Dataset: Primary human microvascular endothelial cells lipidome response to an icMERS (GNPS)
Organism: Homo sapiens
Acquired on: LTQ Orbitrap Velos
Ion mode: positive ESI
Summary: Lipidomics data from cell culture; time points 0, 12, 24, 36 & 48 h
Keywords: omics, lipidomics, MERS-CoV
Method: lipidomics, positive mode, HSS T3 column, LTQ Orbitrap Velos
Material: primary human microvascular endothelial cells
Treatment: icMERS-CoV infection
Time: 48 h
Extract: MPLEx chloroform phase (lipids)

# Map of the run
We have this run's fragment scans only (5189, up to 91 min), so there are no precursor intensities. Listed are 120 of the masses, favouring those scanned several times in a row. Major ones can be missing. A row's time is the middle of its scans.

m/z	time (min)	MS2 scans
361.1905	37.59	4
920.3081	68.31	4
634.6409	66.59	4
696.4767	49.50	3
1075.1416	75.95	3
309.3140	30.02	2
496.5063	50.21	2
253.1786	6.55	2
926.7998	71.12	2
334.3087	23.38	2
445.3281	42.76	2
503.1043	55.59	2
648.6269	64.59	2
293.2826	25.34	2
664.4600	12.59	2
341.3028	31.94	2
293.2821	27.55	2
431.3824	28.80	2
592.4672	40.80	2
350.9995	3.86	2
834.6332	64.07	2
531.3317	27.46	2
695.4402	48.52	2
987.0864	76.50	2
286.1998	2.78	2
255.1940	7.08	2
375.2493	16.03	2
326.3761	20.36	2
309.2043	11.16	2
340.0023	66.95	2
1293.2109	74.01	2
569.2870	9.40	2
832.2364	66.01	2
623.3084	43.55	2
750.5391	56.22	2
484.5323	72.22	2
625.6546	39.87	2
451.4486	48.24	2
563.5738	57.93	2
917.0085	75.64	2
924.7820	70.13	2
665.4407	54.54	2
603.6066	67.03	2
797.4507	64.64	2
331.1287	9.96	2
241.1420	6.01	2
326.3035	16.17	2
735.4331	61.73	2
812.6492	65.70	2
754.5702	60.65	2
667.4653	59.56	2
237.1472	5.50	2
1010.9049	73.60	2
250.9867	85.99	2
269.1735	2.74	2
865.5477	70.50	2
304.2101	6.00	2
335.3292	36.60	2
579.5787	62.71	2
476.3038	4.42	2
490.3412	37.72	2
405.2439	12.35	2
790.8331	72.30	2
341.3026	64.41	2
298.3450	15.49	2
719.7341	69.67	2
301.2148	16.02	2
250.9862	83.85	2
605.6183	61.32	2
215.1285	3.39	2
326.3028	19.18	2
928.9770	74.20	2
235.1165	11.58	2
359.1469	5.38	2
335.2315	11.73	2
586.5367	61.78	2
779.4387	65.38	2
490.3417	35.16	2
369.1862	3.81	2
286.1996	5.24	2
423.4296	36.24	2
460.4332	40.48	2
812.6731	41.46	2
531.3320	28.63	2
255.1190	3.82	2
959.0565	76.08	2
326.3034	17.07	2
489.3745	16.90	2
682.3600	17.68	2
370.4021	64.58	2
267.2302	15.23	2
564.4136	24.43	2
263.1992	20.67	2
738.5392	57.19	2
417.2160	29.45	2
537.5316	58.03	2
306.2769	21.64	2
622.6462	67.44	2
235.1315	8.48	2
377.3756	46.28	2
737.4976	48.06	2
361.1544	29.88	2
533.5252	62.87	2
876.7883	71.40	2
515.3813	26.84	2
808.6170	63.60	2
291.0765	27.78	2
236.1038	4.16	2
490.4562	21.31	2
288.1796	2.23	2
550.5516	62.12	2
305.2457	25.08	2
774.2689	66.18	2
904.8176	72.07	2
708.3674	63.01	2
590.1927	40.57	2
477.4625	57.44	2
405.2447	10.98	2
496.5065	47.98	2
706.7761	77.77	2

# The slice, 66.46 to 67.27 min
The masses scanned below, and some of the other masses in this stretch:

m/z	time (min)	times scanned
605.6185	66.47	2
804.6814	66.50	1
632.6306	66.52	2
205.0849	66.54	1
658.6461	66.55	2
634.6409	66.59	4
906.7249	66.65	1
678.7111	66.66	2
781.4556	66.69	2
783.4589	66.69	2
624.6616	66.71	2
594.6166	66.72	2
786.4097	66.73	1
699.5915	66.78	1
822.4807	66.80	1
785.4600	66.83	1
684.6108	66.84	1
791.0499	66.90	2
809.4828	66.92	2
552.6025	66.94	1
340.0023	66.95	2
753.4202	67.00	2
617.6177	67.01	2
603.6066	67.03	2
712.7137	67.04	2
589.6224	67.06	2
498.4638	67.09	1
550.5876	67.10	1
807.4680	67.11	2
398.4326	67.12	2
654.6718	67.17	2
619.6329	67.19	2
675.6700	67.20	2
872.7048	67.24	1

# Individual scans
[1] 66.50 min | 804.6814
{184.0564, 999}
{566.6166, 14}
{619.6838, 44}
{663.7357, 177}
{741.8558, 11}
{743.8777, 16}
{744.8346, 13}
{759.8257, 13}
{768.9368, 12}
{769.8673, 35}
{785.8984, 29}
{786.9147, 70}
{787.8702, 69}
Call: Tentative composition C46H95NO7P+. A better scan would help confirm this.

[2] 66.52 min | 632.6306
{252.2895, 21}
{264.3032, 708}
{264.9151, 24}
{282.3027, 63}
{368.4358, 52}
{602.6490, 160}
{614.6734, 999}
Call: The ion is C42H82NO2+. A better scan would help confirm this. Much of the strong signal is not assigned to this ion.

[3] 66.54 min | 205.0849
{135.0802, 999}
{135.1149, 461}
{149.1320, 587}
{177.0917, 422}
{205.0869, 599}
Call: Tentative composition C12H13O3+.

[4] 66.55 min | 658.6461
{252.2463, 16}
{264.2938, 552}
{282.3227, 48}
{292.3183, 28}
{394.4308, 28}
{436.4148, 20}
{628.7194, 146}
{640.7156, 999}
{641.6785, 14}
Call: The ion is C44H84NO2+. A better scan would help confirm this. Much of the strong signal is not assigned to this ion.

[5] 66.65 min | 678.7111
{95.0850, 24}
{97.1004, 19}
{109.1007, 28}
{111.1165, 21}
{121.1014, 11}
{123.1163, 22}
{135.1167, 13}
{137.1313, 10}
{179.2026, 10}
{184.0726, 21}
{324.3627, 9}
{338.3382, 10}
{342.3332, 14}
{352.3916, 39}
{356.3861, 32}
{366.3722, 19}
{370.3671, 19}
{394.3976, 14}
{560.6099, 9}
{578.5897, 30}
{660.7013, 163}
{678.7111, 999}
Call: Mass differences fit H2O to 660.7013. By mass alone: 137.1313 C10H17+, 135.1167 C10H15+, 123.1163 C9H15+, 121.1014 C9H13+, 111.1165 C8H15+, 109.1007 C8H13+, 97.1004 C7H13+, 95.0850 C7H11+.

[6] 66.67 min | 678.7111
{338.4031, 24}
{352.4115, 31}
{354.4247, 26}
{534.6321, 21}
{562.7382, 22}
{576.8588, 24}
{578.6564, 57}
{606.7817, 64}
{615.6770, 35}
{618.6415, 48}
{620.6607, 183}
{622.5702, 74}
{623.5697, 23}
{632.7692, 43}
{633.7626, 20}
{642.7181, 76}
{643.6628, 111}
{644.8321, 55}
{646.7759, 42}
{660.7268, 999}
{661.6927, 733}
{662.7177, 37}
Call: Reads as inorganic or metal-containing ion. Estimated probability 0.65.

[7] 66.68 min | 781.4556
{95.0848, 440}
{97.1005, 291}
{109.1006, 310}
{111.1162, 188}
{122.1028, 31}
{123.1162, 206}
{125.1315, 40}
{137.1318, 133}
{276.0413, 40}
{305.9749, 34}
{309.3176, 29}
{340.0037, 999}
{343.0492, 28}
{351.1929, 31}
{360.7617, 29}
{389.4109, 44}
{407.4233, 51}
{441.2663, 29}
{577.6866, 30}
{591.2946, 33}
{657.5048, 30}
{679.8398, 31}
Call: By mass alone: 137.1318 C10H17+, 123.1162 C9H15+, 111.1162 C8H15+, 109.1006 C8H13+, 97.1005 C7H13+, 95.0848 C7H11+.

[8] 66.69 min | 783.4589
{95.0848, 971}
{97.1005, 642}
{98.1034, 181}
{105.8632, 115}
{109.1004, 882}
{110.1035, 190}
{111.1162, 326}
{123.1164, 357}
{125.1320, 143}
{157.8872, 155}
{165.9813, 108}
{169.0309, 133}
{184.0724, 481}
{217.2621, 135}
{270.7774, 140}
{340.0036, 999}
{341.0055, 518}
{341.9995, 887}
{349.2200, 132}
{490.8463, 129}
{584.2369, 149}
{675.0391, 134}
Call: By mass alone: 125.1320 C9H17+, 123.1164 C9H15+, 111.1162 C8H15+, 109.1004 C8H13+, 97.1005 C7H13+, 95.0848 C7H11+.

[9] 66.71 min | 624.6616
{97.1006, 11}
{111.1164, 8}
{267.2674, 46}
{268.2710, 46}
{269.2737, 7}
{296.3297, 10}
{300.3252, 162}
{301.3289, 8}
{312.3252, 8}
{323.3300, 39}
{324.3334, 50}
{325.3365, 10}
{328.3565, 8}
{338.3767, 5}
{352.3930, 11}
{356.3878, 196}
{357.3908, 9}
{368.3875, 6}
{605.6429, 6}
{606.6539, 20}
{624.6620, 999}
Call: Formula C41H85NO2 ([M+H]+), rings plus double bonds: 0. No structure assigned.
Annotated peaks:
624.6620: precursor
606.6539: C41H84NO+ loss of H2O
356.3878: C23H50NO+
352.3930: C24H50N+
328.3565: C21H46NO+
323.3300: C22H43O+
312.3252: C20H42NO+
300.3252: C19H42NO+
296.3297: C20H42N+
267.2674: C18H35O+
111.1164: C8H15+
97.1006: C7H13+

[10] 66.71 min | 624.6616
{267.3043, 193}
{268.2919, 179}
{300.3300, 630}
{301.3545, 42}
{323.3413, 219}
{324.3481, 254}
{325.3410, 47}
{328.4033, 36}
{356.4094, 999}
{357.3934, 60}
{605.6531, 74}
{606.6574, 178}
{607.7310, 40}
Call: Tentative composition C41H86NO2+.

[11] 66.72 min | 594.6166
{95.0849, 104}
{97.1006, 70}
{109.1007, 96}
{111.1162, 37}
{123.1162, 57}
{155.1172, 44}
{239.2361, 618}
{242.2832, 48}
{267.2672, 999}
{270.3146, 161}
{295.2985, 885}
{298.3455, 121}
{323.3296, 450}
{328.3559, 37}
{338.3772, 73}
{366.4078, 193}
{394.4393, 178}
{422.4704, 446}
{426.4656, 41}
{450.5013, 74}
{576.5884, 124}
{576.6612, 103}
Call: Formula candidates: C39H80NO2+ 0.55. Top candidate: [M+H]+ of C39H79NO2. If C39H80NO2+: assigned ions: 450.5013 C31H64N+, 426.4656 C28H60NO+, 422.4704 C29H60N+, 394.4393 C27H56N+, 366.4078 C25H52N+, 338.3772 C23H48N+, 323.3296 C22H43O+, 298.3455 C20H44N+, 295.2985 C20H39O+, 270.3146 C18H40N+, 267.2672 C18H35O+, 242.2832 C16H36N+, 239.2361 C16H31O+, 123.1162 C9H15+, 109.1007 C8H13+, 97.1006 C7H13+, 95.0849 C7H11+.

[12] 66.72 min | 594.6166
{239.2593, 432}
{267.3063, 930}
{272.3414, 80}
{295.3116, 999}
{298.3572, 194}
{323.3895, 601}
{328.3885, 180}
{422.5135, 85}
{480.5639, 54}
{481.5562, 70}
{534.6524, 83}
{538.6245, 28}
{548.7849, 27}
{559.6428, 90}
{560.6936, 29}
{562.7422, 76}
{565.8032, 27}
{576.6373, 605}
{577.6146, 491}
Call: Tentative composition C39H80NO2+. A better scan would help confirm this.

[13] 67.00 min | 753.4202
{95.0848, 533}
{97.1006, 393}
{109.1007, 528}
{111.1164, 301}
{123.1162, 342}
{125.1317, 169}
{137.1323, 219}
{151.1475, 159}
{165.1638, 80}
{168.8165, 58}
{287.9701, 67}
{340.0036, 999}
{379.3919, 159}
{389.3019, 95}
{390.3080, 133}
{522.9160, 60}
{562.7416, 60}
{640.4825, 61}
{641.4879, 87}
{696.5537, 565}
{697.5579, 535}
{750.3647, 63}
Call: By mass alone: 165.1638 C12H21+, 151.1475 C11H19+, 137.1323 C10H17+, 125.1317 C9H17+, 123.1162 C9H15+, 111.1164 C8H15+, 109.1007 C8H13+, 97.1006 C7H13+, 95.0848 C7H11+.

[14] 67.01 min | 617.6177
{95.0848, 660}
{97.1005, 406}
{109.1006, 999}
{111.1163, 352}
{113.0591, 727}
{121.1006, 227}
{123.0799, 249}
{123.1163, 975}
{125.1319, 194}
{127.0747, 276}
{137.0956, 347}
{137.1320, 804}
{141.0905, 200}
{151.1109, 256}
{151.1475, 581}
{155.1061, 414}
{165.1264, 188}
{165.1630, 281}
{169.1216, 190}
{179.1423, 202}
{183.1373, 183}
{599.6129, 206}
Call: Formula candidates: C42H81O2+ 0.64. If C42H81O2+: fragment formulas: 183.1373 C11H19O2+, 179.1423 C12H19O+, 169.1216 C10H17O2+, 165.1630 C12H21+, 165.1264 C11H17O+, 155.1061 C9H15O2+, 151.1475 C11H19+, 151.1109 C10H15O+, 141.0905 C8H13O2+, 137.1320 C10H17+, 137.0956 C9H13O+, 127.0747 C7H11O2+, 125.1319 C9H17+, 123.1163 C9H15+, 123.0799 C8H11O+, 121.1006 C9H13+, 113.0591 C6H9O2+, 111.1163 C8H15+, 109.1006 C8H13+, 97.1005 C7H13+, 95.0848 C7H11+.

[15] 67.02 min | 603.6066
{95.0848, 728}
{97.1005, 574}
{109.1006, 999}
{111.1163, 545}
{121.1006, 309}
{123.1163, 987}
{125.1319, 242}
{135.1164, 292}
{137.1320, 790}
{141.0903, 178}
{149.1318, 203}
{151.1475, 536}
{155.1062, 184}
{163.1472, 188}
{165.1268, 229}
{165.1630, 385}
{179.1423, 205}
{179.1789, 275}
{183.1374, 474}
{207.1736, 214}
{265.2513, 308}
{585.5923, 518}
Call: Formula candidates: C41H79O2+ 0.86. If C41H79O2+: peaks explained: 585.5923 C41H77O+, 265.2513 C18H33O+, 207.1736 C14H23O+, 183.1374 C11H19O2+, 179.1789 C13H23+, 179.1423 C12H19O+, 165.1630 C12H21+, 165.1268 C11H17O+, 163.1472 C12H19+, 155.1062 C9H15O2+, 151.1475 C11H19+, 149.1318 C11H17+, 141.0903 C8H13O2+, 137.1320 C10H17+, 135.1164 C10H15+, 125.1319 C9H17+, 123.1163 C9H15+, 121.1006 C9H13+, 111.1163 C8H15+, 109.1006 C8H13+, 97.1005 C7H13+, 95.0848 C7H11+.

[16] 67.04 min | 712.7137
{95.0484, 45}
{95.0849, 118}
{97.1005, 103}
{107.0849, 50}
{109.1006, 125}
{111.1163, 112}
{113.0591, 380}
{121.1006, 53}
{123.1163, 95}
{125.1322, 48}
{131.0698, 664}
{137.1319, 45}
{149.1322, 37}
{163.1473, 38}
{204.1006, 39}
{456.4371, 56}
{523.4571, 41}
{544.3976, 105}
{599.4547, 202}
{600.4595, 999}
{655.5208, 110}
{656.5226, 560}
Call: By mass alone: 131.0698 C6H11O3+, 123.1163 C9H15+, 121.1006 C9H13+, 113.0591 C6H9O2+, 111.1163 C8H15+, 109.1006 C8H13+, 107.0849 C8H11+, 97.1005 C7H13+, 95.0849 C7H11+.

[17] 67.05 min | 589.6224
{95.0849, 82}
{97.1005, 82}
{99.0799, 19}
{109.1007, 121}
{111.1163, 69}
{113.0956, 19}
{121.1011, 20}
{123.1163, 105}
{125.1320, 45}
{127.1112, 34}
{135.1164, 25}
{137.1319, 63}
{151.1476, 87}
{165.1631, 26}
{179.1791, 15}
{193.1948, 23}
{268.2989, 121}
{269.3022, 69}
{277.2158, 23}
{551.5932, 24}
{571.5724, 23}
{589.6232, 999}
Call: By mass alone: 165.1631 C12H21+, 151.1476 C11H19+, 137.1319 C10H17+, 135.1164 C10H15+, 127.1112 C8H15O+, 125.1320 C9H17+, 123.1163 C9H15+, 121.1011 C9H13+, 113.0956 C7H13O+, 111.1163 C8H15+, 109.1007 C8H13+, 97.1005 C7H13+, 95.0849 C7H11+.

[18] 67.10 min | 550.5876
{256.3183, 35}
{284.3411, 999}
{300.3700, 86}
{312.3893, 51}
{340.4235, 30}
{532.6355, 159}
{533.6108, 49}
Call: Tentative composition C37H76NO+. A better scan would help confirm this.

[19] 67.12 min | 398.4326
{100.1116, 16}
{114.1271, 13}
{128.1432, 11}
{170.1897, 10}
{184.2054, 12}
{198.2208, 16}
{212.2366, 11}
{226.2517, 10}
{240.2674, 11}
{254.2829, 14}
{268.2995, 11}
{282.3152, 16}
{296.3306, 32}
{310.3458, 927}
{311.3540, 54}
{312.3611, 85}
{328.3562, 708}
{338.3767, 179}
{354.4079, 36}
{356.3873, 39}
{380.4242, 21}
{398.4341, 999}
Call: The ion is C26H56NO+. A better scan would help confirm this. Estimated probability 0.92.
Annotated peaks:
398.4341: precursor
356.3873: C23H50NO+ loss of C3H6
338.3767: C23H48N+ loss of C3H8O
328.3562: C21H46NO+ loss of C5H10
312.3611: C21H46N+ loss of C5H10O
310.3458: C21H44N+ loss of C5H12O

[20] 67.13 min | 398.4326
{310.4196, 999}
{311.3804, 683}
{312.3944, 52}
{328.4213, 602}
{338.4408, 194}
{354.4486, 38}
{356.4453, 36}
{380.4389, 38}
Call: Tentative composition C26H56NO+. A better scan would help confirm this.

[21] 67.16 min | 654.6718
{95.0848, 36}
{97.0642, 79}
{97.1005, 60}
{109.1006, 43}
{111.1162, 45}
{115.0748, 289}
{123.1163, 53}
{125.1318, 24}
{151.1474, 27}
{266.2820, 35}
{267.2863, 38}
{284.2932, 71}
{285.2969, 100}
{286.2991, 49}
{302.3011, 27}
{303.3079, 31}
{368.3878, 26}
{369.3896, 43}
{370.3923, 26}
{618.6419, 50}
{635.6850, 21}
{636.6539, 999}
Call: Tentative composition C42H88NO3+.

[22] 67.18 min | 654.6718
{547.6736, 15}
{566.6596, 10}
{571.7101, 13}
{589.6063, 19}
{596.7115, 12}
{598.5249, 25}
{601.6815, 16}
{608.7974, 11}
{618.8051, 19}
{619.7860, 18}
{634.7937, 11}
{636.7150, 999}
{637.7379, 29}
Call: Reads as inorganic or metal-containing ion. Estimated probability 0.80.

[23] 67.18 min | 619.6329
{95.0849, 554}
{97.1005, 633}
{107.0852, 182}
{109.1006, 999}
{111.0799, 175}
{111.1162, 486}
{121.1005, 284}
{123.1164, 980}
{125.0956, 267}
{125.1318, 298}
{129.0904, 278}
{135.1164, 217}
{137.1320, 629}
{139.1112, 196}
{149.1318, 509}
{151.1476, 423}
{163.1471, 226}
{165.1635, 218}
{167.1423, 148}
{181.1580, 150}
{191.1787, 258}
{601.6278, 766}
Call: Formula candidates: C42H83O2+ 0.59. Top candidate: [M+H]+ of C42H82O2. If C42H83O2+: fragment formulas: 601.6278 C42H81O+, 191.1787 C14H23+, 181.1580 C12H21O+, 167.1423 C11H19O+, 165.1635 C12H21+, 163.1471 C12H19+, 151.1476 C11H19+, 149.1318 C11H17+, 139.1112 C9H15O+, 137.1320 C10H17+, 135.1164 C10H15+, 129.0904 C7H13O2+, 125.1318 C9H17+, 125.0956 C8H13O+, 123.1164 C9H15+, 121.1005 C9H13+, 111.1162 C8H15+, 111.0799 C7H11O+, 109.1006 C8H13+, 107.0852 C8H11+, 97.1005 C7H13+, 95.0849 C7H11+.

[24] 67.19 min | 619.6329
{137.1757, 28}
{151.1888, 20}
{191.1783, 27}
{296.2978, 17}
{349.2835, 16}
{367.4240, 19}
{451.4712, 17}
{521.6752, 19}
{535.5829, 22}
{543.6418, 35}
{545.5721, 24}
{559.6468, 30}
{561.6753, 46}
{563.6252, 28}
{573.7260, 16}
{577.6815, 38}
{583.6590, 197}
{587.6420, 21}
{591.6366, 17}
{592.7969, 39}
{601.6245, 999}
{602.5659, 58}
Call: Reads as inorganic or metal-containing ion. Estimated probability 0.65.

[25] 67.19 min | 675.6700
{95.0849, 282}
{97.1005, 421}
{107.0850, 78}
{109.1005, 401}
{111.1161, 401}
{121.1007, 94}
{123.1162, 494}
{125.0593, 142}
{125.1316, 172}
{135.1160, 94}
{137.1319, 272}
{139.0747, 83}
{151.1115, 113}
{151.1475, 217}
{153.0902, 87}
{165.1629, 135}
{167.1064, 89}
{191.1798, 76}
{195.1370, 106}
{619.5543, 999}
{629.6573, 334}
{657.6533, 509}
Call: By mass alone: 167.1064 C10H15O2+, 165.1629 C12H21+, 151.1475 C11H19+, 151.1115 C10H15O+, 137.1319 C10H17+, 135.1160 C10H15+, 125.1316 C9H17+, 125.0593 C7H9O2+, 123.1162 C9H15+, 121.1007 C9H13+, 111.1161 C8H15+, 109.1005 C8H13+, 107.0850 C8H11+, 97.1005 C7H13+, 95.0849 C7H11+.

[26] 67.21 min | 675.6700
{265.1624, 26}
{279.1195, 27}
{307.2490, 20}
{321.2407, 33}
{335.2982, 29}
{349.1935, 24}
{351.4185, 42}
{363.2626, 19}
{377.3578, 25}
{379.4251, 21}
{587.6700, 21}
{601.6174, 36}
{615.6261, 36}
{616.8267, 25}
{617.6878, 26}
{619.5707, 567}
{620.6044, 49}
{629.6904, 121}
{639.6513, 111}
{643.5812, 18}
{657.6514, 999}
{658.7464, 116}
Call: Reads as inorganic or metal-containing ion. Estimated probability 0.65.

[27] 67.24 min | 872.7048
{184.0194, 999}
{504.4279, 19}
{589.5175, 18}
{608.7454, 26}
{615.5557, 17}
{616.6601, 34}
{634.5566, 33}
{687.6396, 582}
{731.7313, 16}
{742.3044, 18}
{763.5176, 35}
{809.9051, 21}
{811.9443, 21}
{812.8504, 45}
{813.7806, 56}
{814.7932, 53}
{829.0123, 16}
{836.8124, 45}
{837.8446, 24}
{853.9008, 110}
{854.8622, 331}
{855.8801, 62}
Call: Tentative composition C50H99NO8P+. A better scan would help confirm this.

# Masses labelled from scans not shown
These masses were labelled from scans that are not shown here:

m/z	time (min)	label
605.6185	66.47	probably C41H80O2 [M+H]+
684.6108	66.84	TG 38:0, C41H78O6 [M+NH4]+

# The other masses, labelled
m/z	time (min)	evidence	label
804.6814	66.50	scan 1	tentatively C46H95NO7P+
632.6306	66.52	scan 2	probably C42H82NO2+ (the spectrum may be mixed)
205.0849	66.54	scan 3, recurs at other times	tentatively C12H13O3+ (perhaps background, or a peak's tail)
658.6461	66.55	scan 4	probably C44H84NO2+ (the spectrum may be mixed)
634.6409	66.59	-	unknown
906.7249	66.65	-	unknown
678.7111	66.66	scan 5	unknown
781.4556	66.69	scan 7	unknown
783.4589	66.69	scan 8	unknown
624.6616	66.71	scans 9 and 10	probably C41H85NO2 [M+H]+
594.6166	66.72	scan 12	tentatively C39H80NO2+
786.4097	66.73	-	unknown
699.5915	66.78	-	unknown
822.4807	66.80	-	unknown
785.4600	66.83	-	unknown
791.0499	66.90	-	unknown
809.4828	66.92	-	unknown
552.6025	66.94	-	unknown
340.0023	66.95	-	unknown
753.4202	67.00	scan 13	unknown
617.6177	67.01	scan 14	unknown
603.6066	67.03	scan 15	unknown
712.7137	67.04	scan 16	unknown
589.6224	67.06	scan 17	unknown
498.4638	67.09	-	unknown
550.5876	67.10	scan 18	tentatively C37H76NO+
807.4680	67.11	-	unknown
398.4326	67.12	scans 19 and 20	probably C26H56NO+
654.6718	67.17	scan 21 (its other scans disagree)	tentatively C42H88NO3+
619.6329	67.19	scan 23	unknown
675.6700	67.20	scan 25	unknown
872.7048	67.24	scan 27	tentatively C50H99NO8P+